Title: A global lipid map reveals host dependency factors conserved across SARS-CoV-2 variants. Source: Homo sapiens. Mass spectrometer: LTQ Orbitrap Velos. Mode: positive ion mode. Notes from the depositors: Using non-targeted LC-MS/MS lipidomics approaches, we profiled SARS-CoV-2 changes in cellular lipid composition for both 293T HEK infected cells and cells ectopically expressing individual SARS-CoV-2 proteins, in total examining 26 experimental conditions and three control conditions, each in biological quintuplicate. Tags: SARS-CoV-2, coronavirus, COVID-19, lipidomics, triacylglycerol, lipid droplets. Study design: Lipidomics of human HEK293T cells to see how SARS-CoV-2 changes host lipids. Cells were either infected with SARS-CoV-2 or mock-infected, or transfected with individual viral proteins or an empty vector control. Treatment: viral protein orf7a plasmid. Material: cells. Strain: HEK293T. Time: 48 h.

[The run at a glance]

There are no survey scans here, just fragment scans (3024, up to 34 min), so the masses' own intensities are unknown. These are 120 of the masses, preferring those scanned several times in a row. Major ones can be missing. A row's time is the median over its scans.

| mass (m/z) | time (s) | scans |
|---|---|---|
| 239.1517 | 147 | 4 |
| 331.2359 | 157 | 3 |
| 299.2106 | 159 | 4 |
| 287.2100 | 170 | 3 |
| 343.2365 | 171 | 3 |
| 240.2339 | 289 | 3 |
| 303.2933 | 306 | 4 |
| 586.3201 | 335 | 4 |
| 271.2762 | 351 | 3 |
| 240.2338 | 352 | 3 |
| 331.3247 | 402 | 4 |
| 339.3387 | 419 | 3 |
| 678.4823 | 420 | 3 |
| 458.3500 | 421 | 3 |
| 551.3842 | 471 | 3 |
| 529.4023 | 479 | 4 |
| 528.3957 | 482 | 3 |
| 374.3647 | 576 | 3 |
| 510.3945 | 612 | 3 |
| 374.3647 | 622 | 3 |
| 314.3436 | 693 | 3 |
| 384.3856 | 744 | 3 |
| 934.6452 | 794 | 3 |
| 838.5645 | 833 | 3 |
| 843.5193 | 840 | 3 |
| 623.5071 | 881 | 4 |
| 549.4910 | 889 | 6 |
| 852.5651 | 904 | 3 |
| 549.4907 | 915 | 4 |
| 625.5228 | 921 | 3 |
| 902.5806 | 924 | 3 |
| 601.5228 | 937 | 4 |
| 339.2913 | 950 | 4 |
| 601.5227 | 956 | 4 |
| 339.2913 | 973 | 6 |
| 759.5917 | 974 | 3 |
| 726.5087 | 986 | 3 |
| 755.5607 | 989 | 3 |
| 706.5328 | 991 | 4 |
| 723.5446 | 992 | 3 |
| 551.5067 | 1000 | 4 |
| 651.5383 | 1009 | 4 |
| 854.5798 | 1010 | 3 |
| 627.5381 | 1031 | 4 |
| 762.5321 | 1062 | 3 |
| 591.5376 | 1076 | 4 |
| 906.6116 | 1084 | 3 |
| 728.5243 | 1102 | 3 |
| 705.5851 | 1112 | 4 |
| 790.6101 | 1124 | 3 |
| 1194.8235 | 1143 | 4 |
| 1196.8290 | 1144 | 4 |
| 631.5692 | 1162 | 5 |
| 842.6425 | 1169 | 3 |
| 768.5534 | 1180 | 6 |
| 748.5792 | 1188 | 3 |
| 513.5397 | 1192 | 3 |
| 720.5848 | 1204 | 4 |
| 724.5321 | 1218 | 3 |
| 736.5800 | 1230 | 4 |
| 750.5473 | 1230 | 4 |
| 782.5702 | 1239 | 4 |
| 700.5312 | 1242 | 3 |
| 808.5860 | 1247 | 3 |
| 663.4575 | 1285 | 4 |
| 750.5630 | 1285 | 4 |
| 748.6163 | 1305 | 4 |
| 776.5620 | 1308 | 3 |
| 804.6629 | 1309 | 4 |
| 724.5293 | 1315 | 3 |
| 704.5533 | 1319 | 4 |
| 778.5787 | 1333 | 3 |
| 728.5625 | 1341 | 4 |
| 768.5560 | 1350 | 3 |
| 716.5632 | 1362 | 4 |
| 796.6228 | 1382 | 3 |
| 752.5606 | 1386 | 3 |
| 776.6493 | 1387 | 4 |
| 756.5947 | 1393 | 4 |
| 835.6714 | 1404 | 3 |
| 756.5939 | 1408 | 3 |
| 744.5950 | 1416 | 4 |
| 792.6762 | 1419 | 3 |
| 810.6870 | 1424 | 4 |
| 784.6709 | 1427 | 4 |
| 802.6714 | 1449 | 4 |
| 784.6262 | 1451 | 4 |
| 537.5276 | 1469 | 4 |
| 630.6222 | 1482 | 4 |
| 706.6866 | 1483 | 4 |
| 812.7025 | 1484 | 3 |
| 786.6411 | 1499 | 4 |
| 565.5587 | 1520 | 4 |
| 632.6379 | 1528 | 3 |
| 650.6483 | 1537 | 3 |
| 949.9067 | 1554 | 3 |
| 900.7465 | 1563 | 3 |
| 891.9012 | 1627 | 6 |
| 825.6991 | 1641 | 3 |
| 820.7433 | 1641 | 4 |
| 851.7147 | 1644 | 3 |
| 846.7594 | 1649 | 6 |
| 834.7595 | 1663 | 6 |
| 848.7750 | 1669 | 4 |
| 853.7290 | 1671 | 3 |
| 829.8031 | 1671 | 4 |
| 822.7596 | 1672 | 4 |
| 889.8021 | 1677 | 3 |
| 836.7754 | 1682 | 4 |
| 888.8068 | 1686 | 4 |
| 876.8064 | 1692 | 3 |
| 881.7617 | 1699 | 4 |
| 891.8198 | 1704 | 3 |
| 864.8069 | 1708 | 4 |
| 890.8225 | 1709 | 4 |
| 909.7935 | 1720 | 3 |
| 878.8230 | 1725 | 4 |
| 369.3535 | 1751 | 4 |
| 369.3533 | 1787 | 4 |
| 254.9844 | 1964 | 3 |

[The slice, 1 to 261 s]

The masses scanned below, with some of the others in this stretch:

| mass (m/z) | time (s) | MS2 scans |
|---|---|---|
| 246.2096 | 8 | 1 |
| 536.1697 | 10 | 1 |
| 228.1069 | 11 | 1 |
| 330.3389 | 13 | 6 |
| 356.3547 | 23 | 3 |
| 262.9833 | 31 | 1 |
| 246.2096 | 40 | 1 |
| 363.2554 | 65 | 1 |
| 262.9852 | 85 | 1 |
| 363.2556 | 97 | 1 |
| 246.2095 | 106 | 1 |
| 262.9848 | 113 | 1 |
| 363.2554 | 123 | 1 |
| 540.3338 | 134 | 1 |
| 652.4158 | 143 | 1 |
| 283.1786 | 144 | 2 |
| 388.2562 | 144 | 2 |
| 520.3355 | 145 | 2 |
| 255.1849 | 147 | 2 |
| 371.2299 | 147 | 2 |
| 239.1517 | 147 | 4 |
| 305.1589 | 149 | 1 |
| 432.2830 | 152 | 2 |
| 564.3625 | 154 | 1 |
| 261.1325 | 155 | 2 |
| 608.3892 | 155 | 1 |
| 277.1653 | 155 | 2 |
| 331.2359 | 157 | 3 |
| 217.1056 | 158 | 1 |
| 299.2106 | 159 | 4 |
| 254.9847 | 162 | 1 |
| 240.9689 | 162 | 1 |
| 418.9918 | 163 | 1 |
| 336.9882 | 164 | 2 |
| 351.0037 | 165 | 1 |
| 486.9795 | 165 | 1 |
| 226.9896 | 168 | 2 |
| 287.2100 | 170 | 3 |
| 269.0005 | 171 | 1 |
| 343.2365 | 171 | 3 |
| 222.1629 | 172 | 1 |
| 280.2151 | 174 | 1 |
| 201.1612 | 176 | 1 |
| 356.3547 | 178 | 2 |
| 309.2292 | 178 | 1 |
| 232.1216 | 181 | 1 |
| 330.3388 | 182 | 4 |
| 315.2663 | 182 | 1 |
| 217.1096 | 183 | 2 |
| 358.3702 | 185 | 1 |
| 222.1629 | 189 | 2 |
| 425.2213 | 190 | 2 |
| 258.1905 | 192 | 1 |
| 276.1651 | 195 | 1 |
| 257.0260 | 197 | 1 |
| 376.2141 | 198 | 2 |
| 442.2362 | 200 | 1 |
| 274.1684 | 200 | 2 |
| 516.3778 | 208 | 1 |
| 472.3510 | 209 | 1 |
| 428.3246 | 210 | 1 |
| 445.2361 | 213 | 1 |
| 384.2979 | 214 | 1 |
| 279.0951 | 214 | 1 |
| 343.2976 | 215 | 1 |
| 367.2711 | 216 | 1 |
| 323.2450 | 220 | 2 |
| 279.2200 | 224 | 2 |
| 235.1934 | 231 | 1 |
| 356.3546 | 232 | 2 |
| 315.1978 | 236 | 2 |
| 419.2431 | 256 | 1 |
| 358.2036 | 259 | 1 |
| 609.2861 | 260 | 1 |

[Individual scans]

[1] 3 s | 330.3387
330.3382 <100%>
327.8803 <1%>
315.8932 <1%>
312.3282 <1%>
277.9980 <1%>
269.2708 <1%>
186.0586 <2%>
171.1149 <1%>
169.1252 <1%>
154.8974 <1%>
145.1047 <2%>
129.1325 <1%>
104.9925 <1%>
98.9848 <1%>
Tentative composition C20H44NO2+.

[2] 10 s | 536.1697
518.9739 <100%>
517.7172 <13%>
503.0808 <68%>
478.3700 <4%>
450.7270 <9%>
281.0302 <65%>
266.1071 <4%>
Likely siloxane background ion. A better scan would help confirm this. Confidence 0.80.

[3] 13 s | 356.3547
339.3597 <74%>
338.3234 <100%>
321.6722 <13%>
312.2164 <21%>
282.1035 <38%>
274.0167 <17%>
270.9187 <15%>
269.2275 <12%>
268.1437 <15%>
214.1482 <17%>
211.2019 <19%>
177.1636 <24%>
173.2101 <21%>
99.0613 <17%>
Tentative composition C22H46NO2+. Some main peaks are unassigned, so the spectrum may be mixed.

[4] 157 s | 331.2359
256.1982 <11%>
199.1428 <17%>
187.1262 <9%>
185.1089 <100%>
Ranked ion formulas (unconfirmed): C15H31N4O4+, score 0.10.

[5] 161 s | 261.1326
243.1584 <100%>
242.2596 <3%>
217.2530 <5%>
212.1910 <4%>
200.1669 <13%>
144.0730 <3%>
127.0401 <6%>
Tentative composition C10H22NaO6+. A better scan would help confirm this. Some main peaks are unassigned, so the spectrum may be mixed.

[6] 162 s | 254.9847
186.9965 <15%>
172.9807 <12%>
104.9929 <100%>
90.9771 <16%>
Probably not a sample metabolite as such: salt cluster ion, C5H7O6Na4+. Confidence 0.97.

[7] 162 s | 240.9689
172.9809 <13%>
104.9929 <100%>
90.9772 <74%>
Probably not a sample metabolite as such: salt cluster ion, C4H5O6Na4+. Confidence 0.97.

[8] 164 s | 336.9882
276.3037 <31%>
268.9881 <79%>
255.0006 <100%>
Likely inorganic or metal-containing ion. A better scan would help confirm this. Confidence 0.78.

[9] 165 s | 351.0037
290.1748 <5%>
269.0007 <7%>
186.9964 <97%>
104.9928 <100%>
Probably not a sample metabolite as such: salt cluster ion, C8H12O8Na5+. Confidence 0.97.

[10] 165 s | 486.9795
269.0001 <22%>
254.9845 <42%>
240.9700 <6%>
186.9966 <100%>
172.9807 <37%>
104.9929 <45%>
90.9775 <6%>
Probably not a sample metabolite as such: salt cluster ion, C10H12O10F3Na6+. Confidence 0.77.

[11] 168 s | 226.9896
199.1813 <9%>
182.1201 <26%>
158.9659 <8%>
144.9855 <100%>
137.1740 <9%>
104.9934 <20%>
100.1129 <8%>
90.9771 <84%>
Likely inorganic or metal-containing ion. Confidence 0.80.

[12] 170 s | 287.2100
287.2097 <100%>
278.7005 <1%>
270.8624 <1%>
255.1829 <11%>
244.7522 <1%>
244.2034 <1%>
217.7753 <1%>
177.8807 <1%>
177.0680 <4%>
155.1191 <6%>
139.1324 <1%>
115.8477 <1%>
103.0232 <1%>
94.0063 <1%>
Precursor loses CH4O to 255.1829. Small ions: 155.1191 C8H15N2O+.

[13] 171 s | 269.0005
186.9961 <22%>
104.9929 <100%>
Probably not a sample metabolite as such: salt cluster ion, C6H9O6Na4+. Confidence 0.97.

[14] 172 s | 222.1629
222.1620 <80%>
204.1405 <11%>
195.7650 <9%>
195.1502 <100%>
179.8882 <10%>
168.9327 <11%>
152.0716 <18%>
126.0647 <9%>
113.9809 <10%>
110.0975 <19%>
Small ions: 110.0975 C7H12N+.

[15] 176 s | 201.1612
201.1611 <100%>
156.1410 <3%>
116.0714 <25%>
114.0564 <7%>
Ion C10H21N2O2+, likely [M+H]+ of C10H20N2O2; structure open. Confidence 0.81.
Assigned peaks:
114.0564 = C5H8NO2+ loss of C5H13N
116.0714 = C5H10NO2+ loss of C5H11N
201.1611 = C10H21N2O2+ precursor

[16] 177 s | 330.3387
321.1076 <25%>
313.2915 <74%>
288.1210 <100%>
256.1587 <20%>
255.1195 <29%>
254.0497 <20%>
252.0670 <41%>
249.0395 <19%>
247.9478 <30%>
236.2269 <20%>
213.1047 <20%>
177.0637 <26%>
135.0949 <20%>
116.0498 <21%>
Tentative composition C20H44NO2+. Some main peaks are unassigned, so the spectrum may be mixed.

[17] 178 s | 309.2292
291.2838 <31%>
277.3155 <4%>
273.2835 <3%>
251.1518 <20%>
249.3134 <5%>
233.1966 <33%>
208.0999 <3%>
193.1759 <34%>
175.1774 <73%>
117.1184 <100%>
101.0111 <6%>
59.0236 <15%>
Tentative composition C15H33O6+. A better scan would help confirm this. Some main peaks are unassigned, so the spectrum may be mixed.

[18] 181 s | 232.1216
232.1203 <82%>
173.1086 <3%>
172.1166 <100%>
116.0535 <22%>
Tentative composition C11H22NS2+. Confidence 0.85.
Assigned peaks:
116.0535 = C5H10NS+ loss of C6H12S
172.1166 = C9H18NS+ loss of C2H4S
232.1203 = C11H22NS2+ precursor

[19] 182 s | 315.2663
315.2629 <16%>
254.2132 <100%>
Ranked ion formulas (unconfirmed): C17H35N2O3+, score 0.42.

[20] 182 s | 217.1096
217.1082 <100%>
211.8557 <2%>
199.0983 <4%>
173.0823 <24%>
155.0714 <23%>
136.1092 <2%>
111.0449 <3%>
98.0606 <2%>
Precursor loses H2O to 199.0983. Small ions: 173.0823 C8H13O4+, 155.0714 C8H11O3+, 111.0449 C6H7O2+, 98.0606 C5H8NO+.

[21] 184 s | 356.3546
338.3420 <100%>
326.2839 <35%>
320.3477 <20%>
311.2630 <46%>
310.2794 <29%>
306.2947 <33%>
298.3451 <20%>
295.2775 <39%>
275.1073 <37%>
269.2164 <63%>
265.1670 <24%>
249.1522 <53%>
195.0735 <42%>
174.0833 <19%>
Composition C22H46NO2+; not identified further. Some main peaks are unassigned, so the spectrum may be mixed.

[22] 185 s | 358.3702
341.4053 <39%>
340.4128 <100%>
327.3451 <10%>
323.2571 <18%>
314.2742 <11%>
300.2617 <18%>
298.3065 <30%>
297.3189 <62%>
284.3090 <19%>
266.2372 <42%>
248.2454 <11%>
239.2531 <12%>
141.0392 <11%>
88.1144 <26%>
Tentative composition C22H48NO2+. A better scan would help confirm this. Some main peaks are unassigned, so the spectrum may be mixed.

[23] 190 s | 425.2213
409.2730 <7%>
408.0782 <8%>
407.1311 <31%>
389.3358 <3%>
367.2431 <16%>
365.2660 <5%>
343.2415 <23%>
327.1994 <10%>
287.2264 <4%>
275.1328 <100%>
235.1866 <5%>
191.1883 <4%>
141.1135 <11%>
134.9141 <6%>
Ion C23H29N4O4+, likely [M+H]+ of C23H28N4O4; structure open. A better scan would help confirm this. Confidence 0.76.
Assigned peaks:
141.1135 = C6H13N4+
275.1328 = C19H17NO+•

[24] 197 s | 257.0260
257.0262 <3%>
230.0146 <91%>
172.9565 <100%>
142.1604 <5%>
Ion C11H11Cl2N2O+, likely [M+H]+ of C11H10Cl2N2O; structure open. Confidence 0.81. Class: Benzene and substituted derivatives. A better scan would help confirm this.
Assigned peaks:
172.9565 = C7H3Cl2O+ loss of C4H8N2
230.0146 = C10H10Cl2NO+ loss of HCN
257.0262 = C11H11Cl2N2O+ precursor

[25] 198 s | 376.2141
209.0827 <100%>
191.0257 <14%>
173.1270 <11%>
Tentative composition C21H30NO5+. Confidence 0.75.
Assigned peaks:
209.0827 = C11H13O4+ loss of C10H17NO

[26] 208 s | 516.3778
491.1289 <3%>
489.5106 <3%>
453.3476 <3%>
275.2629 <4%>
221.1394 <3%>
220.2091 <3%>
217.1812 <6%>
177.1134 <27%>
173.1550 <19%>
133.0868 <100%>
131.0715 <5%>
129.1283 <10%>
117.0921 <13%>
[M+NH4]+ of C24H50O10; best candidate, uncertain: CCCCCCOCCOCCOCCOCCOCCOCCOCCOCCOCCO. Confidence 0.61. Class: Organooxygen compounds.
Ranked candidates for C24H50O10 [M+NH4]+:
CCCCCCOCCOCCOCCOCCOCCOCCOCCOCCOCCO (0.61)
CCC(C)CCOCCOCCOCCOCCOCCOCCOCCOCCOCCO (in silico) (0.03)
none of these (0.36)
Assigned peaks:
117.0921 = C6H13O2+
129.1283 = C8H17O+
131.0715 = C6H11O3+
133.0868 = C6H13O3+
173.1550 = C10H21O2+
177.1134 = C8H17O4+
217.1812 = C12H25O3+

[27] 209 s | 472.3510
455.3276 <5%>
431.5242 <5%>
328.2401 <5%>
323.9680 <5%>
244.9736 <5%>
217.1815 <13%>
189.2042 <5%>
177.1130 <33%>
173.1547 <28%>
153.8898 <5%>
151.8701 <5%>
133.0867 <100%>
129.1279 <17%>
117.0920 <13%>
[M+NH4]+ of C22H46O9; best candidate, uncertain: CCCCCCOCCOCCOCCOCCOCCOCCOCCOCCO. Confidence 0.64.
Ranked candidates for C22H46O9 [M+NH4]+:
CCCCCCOCCOCCOCCOCCOCCOCCOCCOCCO (0.64)
CCC(C)CCOCCOCCOCCOCCOCCOCCOCCOCCO (0.08)
none of these (0.28)
Assigned peaks:
117.0920 = C6H13O2+
129.1279 = C8H17O+
133.0867 = C6H13O3+
173.1547 = C10H21O2+
177.1130 = C8H17O4+
217.1815 = C12H25O3+

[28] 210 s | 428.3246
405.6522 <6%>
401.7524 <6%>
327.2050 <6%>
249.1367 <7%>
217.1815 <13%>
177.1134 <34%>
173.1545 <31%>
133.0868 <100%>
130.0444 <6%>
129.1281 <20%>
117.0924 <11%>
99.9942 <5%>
[M+NH4]+ of C20H42O8; best candidate, uncertain: CCCCCCOCCOCCOCCOCCOCCOCCOCCO. Confidence 0.50. Class: Organooxygen compounds.
Ranked candidates for C20H42O8 [M+NH4]+:
CCCCCCOCCOCCOCCOCCOCCOCCOCCO (0.50)
CCC(C)CCOCCOCCOCCOCCOCCOCCOCCO (0.10)
CC(C)(C)CCOCCOCCOCCOCCOCCOCCOCCO (0.06)
CCCC(C)COCCOCCOCCOCCOCCOCCOCCO (0.03)
none of these (0.31)
Assigned peaks:
117.0924 = C6H13O2+
129.1281 = C8H17O+
133.0868 = C6H13O3+
173.1545 = C10H21O2+
177.1134 = C8H17O4+
217.1815 = C12H25O3+

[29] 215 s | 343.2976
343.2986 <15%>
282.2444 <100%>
Composition C19H39N2O3+; not identified further. A better scan would help confirm this. Confidence 0.97.
Assigned peaks:
282.2444 = C17H32NO2+ loss of C2H7NO
343.2986 = C19H39N2O3+ precursor

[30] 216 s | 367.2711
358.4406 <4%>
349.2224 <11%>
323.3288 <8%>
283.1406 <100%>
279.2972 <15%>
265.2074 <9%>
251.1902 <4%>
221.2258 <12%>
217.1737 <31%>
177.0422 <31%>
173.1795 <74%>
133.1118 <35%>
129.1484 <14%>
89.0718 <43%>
Composition C18H39O7+; not identified further. A better scan would help confirm this. Some main peaks are unassigned, so the spectrum may be mixed.

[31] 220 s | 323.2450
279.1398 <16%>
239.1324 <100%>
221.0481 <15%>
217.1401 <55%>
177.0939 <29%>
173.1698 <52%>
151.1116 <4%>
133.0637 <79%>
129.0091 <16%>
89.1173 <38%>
Composition C16H35O6+; not identified further. A better scan would help confirm this. Some main peaks are unassigned, so the spectrum may be mixed.

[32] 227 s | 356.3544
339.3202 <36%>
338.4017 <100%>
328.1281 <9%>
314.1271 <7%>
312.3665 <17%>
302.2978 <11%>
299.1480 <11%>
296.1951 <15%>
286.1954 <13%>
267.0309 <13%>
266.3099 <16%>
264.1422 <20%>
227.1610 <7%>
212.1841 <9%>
Tentative composition C22H46NO2+. Some main peaks are unassigned, so the spectrum may be mixed.

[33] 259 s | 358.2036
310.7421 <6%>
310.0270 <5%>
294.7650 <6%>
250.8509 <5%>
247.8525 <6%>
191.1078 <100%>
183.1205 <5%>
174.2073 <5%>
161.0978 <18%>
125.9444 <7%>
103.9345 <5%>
Composition C21H28NO4+; not identified further. Confidence 1.00.
Assigned peaks:
161.0978 = C11H13O+ loss of C10H15NO3
191.1078 = C12H15O2+ loss of C9H13NO2

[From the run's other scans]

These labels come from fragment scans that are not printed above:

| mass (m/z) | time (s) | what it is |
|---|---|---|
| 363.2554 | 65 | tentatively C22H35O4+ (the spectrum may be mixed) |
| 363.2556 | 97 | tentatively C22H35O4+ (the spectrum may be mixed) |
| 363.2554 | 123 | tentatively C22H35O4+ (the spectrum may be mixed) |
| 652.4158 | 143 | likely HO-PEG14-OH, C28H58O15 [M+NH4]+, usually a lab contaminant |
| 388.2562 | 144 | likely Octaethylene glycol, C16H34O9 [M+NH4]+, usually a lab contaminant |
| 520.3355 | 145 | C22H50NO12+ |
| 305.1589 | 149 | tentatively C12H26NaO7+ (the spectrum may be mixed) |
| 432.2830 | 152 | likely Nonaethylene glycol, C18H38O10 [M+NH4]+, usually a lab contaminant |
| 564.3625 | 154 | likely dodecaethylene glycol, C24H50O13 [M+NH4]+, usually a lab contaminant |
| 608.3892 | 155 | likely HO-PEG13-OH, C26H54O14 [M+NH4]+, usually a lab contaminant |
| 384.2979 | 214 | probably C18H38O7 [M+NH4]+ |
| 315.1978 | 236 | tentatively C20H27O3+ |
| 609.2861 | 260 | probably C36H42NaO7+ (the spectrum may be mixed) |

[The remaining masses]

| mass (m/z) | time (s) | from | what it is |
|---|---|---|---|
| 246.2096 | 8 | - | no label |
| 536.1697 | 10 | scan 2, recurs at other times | probably a siloxane background ion (perhaps background, or a peak's tail) |
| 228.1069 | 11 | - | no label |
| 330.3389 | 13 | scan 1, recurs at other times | tentatively C20H44NO2+ (perhaps background, or a peak's tail) |
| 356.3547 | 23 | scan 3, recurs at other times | tentatively C22H46NO2+ (the spectrum may be mixed) (perhaps background, or a peak's tail) |
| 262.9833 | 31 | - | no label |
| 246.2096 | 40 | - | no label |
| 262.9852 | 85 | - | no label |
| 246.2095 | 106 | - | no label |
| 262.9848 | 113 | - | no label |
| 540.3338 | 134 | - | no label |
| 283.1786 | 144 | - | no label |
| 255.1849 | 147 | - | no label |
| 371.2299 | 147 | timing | probably [M+H]+ of the molecule that gives 388.2562 (likely Octaethylene glycol), usually a lab contaminant |
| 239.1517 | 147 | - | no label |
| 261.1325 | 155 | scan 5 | tentatively C10H22NaO6+ (the spectrum may be mixed) |
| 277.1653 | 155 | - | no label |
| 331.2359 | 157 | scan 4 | no label |
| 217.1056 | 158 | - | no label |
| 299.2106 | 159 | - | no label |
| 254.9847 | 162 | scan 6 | probably a salt cluster ion |
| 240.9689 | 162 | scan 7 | probably a salt cluster ion |
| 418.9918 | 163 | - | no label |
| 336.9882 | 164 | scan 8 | probably an inorganic or metal-containing ion |
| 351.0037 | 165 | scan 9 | probably a salt cluster ion |
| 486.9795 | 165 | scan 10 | probably a salt cluster ion |
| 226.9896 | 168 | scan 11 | probably an inorganic or metal-containing ion |
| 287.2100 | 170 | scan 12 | no label |
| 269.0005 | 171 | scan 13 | probably a salt cluster ion |
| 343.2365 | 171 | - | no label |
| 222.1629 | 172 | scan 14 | no label |
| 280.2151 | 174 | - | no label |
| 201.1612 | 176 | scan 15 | probably C10H20N2O2 [M+H]+ |
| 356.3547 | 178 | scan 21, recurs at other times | probably C22H46NO2+ (the spectrum may be mixed) (perhaps background, or a peak's tail) |
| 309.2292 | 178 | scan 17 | tentatively C15H33O6+ (the spectrum may be mixed) |
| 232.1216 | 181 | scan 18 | tentatively C11H22NS2+ |
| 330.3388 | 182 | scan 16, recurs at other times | tentatively C20H44NO2+ (the spectrum may be mixed) (perhaps background, or a peak's tail) |
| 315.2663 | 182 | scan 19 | no label |
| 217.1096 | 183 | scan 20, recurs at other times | no label (perhaps background, or a peak's tail) |
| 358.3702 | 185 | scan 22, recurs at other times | tentatively C22H48NO2+ (the spectrum may be mixed) (perhaps background, or a peak's tail) |
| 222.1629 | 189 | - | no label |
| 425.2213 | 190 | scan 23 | probably C23H28N4O4 [M+H]+ |
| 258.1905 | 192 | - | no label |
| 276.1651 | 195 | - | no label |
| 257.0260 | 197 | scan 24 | probably C11H10Cl2N2O [M+H]+ |
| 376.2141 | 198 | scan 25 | tentatively C21H30NO5+ |
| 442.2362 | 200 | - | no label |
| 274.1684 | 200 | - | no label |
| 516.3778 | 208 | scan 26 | tentatively CCCCCCOCCOCCOCCOCCOCCOCCOCCOCCOCCO, C24H50O10 [M+NH4]+, usually a lab contaminant |
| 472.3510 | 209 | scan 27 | tentatively CCCCCCOCCOCCOCCOCCOCCOCCOCCOCCO, C22H46O9 [M+NH4]+, usually a lab contaminant |
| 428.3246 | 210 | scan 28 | tentatively CCCCCCOCCOCCOCCOCCOCCOCCOCCO, C20H42O8 [M+NH4]+, usually a lab contaminant |
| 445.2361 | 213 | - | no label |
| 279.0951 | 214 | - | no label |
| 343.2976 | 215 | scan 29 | probably C19H39N2O3+ |
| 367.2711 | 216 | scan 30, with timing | probably [M+H]+ of the molecule that gives 384.2979 (C18H38O7) |
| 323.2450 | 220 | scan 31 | probably C16H35O6+ (the spectrum may be mixed) |
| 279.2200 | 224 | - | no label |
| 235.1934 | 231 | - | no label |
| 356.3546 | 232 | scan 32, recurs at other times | tentatively C22H46NO2+ (the spectrum may be mixed) (perhaps background, or a peak's tail) |
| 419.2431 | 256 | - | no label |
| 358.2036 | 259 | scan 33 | C21H28NO4+ |

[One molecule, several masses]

- At 144 s, 2 masses probably come from one molecule, likely Octaethylene glycol (C16H34O9), usually a lab contaminant: 388.2562 [M+NH4]+ and 371.2299 [M+H]+.
- At 214 s, 2 masses probably come from one molecule, C18H38O7: 384.2979 [M+NH4]+ and 367.2711 [M+H]+.